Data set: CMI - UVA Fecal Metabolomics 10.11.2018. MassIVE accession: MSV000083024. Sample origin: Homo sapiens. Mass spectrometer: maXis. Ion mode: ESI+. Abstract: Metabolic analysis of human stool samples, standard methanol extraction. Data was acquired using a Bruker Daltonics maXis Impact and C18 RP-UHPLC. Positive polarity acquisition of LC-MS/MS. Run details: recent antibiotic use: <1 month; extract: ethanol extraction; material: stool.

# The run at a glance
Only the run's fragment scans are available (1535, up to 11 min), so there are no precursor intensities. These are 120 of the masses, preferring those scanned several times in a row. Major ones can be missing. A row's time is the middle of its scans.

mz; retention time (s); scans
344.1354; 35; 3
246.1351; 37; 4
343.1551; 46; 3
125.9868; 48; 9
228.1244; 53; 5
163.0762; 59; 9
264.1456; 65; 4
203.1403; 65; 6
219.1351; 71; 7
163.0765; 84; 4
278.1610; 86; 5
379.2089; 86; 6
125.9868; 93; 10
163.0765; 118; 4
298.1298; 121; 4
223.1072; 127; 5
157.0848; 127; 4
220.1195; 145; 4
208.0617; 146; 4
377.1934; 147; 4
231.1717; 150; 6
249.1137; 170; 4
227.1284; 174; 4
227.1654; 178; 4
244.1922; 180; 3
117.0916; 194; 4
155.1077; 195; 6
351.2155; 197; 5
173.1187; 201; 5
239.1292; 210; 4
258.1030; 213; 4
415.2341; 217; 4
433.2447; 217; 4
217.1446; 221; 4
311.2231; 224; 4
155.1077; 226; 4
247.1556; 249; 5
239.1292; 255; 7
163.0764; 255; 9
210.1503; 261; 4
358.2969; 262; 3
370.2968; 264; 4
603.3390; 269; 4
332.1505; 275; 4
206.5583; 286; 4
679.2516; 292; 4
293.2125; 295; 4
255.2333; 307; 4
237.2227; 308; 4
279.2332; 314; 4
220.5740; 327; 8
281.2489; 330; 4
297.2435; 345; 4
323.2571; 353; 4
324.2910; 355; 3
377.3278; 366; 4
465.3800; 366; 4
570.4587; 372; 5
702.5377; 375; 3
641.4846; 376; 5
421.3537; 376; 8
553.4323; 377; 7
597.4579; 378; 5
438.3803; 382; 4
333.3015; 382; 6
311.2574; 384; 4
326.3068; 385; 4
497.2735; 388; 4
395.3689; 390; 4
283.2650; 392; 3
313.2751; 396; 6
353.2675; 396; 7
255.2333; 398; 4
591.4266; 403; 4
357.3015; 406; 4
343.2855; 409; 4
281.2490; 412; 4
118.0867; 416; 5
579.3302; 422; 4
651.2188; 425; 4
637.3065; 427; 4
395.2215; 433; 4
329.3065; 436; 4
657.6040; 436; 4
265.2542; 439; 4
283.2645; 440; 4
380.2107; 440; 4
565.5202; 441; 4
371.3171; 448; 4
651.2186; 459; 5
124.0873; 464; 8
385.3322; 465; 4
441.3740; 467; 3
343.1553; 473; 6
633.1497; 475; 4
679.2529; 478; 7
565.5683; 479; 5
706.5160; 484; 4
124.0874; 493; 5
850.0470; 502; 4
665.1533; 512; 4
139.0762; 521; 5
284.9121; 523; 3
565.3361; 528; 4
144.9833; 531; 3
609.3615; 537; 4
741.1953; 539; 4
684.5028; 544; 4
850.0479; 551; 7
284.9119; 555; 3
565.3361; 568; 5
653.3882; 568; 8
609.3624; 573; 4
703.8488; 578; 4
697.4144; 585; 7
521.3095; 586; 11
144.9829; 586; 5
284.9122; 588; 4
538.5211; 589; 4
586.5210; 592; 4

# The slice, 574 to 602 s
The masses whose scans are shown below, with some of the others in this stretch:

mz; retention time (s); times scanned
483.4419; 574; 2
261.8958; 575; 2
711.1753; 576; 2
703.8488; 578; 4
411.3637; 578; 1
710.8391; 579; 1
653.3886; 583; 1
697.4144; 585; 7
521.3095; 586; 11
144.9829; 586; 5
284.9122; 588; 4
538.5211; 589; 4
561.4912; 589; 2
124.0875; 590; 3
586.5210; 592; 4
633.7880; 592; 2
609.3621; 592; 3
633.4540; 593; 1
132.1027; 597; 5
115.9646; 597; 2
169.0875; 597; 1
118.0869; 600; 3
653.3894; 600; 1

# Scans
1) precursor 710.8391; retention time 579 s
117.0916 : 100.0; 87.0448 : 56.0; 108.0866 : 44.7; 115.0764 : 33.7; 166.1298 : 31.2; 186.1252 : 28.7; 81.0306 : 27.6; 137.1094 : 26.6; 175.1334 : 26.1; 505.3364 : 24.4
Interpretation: By mass alone: 117.0916 C6H13O2+, 87.0448 C4H7O2+.

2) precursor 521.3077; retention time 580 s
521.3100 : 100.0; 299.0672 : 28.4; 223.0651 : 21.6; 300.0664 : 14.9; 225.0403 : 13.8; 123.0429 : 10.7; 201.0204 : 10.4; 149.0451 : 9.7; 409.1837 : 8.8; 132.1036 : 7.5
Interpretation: By mass alone: 149.0451 C5H9O5+.

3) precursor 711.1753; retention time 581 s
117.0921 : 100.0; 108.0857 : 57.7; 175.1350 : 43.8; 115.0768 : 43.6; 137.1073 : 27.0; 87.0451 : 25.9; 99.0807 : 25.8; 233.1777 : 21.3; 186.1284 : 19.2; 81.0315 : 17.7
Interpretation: By mass alone: 137.1073 C8H13N2+, 99.0807 C6H11O+.

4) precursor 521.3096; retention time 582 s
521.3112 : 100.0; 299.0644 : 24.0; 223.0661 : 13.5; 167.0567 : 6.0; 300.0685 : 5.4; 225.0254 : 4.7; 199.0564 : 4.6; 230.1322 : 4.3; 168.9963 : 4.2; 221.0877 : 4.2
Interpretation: Likely siloxane background ion. A better scan would help confirm this.

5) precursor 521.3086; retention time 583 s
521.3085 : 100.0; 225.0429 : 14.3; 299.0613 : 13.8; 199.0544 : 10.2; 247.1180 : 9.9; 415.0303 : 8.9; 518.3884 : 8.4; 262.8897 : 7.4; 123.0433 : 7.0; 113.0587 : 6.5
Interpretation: Likely siloxane background ion. A better scan would help confirm this.

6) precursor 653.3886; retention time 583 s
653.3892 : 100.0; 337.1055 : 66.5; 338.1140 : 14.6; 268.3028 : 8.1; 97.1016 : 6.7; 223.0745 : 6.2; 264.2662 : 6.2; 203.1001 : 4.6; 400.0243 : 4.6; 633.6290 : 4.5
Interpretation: By mass alone: 97.1016 C7H13+.

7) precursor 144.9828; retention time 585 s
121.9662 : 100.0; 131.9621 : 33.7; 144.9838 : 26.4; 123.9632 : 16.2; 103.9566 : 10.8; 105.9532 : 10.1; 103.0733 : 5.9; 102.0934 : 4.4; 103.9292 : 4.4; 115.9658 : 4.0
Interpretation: Likely inorganic or metal-containing ion.

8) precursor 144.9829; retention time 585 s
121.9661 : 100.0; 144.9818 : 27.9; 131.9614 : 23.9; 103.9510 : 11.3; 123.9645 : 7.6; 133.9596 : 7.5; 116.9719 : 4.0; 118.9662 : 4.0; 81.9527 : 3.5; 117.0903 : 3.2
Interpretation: Likely inorganic or metal-containing ion.

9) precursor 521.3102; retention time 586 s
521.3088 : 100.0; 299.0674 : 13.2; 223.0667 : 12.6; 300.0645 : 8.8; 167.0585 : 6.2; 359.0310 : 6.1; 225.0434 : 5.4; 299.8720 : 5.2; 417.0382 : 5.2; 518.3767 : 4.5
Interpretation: Likely siloxane background ion. A better scan would help confirm this.

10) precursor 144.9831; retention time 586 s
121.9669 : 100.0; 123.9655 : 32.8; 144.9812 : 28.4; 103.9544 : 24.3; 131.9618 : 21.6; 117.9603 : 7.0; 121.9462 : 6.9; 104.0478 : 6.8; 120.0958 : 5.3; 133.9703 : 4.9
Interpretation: Likely inorganic or metal-containing ion.

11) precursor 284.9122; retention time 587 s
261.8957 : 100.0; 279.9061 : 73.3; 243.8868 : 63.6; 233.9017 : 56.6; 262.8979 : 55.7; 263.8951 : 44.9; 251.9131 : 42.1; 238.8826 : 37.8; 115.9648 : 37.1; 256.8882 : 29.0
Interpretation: Likely inorganic or metal-containing ion. A better scan would help confirm this.

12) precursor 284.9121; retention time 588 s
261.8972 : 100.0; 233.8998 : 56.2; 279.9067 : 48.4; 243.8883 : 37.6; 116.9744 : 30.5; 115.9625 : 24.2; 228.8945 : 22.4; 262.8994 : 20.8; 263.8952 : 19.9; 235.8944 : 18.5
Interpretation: Likely inorganic or metal-containing ion.

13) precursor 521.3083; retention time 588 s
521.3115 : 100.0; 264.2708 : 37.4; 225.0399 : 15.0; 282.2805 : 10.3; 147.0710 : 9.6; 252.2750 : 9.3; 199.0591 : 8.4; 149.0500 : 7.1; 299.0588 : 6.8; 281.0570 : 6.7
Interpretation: Likely siloxane background ion. A better scan would help confirm this.

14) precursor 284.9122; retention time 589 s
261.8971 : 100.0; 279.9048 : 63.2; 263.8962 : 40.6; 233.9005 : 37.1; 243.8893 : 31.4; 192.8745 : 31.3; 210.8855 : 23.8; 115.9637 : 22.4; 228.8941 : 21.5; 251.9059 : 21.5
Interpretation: Likely inorganic or metal-containing ion.

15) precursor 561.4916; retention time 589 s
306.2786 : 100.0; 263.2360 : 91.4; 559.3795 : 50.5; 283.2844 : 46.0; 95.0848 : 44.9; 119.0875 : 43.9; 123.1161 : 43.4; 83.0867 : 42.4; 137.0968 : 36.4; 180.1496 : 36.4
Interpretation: Best ion formula, uncertain: C36H65O4+. A better scan would help confirm this. Much of the strong signal is not assigned to this ion.

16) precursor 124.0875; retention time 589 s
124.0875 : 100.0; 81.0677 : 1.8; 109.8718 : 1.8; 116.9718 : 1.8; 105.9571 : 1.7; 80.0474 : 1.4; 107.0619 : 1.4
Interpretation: Ion C6H10N3+, likely [M+H]+ of C6H9N3; structure open.

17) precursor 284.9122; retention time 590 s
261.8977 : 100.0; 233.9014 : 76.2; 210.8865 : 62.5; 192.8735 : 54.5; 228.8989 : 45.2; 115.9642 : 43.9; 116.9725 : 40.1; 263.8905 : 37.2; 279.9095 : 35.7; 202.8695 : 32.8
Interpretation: Likely inorganic or metal-containing ion.

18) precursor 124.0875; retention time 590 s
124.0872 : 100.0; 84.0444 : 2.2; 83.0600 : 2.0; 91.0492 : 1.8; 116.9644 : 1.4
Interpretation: Best ion formula, uncertain: C6H10N3+.

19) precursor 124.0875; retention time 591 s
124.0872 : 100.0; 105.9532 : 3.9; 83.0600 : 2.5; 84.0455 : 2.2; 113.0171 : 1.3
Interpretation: Best ion formula, uncertain: C6H10N3+.

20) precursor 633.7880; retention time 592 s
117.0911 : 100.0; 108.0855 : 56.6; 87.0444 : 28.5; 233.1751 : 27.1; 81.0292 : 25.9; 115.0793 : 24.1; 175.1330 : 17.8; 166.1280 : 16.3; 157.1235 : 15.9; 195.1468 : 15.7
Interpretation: By mass alone: 157.1235 C9H17O2+, 87.0444 C4H7O2+.

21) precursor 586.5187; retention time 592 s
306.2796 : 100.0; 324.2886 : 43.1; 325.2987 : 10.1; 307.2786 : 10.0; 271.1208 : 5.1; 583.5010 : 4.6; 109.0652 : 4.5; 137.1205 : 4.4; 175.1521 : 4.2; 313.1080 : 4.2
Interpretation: Lipid Cer 36:2;O2 (C36H69NO3, [M+Na]+); chains and positions are not fixed. This ion alone may not settle the call.
Peaks: m/z 109.0652 C7H9O+; m/z 306.2796 C20H36NO+; m/z 324.2886 C18H39NNaO2+

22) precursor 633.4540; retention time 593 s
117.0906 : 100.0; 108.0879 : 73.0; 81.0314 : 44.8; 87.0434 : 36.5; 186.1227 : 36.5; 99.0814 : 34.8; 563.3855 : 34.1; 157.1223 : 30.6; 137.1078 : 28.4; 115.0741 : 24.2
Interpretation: By mass alone: 137.1078 C8H13N2+, 99.0814 C6H11O+.

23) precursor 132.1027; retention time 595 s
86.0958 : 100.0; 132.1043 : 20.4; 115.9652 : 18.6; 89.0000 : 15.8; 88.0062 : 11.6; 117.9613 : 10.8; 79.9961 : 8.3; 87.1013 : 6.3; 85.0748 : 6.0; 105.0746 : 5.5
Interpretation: [M+H]+ of C6H13NO2; a weak lead is Leucine, CC(C)CC(N)C(=O)O or something close to it. A better scan would help confirm this.
Peaks: m/z 86.0958 C5H12N+ (CH2O2 lost)

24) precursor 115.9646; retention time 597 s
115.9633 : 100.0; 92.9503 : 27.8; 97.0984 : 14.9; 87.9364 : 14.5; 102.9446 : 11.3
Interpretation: Likely inorganic or metal-containing ion.

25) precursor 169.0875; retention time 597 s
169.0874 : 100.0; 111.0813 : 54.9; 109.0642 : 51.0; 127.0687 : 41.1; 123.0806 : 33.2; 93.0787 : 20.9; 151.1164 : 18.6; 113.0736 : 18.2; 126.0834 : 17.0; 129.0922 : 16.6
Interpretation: Best ion formula, uncertain: C9H13O3+. A better scan would help confirm this.

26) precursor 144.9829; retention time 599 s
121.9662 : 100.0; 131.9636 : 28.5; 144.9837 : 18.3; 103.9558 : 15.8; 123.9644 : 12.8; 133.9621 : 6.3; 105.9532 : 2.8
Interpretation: Likely inorganic or metal-containing ion.

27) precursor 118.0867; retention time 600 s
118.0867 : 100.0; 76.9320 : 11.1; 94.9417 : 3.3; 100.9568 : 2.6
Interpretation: The ion is C5H12NO2+.

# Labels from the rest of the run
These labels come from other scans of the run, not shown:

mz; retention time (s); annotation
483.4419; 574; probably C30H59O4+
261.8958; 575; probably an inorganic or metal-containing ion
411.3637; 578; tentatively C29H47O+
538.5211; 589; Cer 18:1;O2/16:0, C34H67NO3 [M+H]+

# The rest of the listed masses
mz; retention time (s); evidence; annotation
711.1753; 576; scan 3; unknown
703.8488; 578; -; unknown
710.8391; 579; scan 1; unknown
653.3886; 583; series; probably a PEG-type polymer or detergent, one of a series 44.026 Da apart in neutral mass
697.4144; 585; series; probably a PEG-type polymer or detergent, one of a series 44.026 Da apart in neutral mass
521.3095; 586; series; probably a PEG-type polymer or detergent, one of a series 44.026 Da apart in neutral mass
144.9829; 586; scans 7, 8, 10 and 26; probably an inorganic or metal-containing ion
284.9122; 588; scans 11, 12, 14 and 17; probably an inorganic or metal-containing ion
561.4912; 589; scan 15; tentatively C36H65O4+ (the spectrum may be mixed)
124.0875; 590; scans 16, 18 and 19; probably C6H9N3 [M+H]+
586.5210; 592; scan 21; likely Cer 36:2;O2, C36H69NO3 [M+Na]+
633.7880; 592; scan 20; unknown
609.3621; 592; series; probably a PEG-type polymer or detergent, one of a series 44.026 Da apart in neutral mass
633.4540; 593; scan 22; unknown
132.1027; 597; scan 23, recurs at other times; tentatively Leucine or an isomer, C6H13NO2 [M+H]+ (perhaps background, or a peak's tail)
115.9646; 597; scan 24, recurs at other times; probably an inorganic or metal-containing ion (perhaps background, or a peak's tail)
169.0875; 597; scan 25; tentatively C9H13O3+
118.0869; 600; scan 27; probably C5H12NO2+
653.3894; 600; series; probably a PEG-type polymer or detergent, one of a series 44.026 Da apart in neutral mass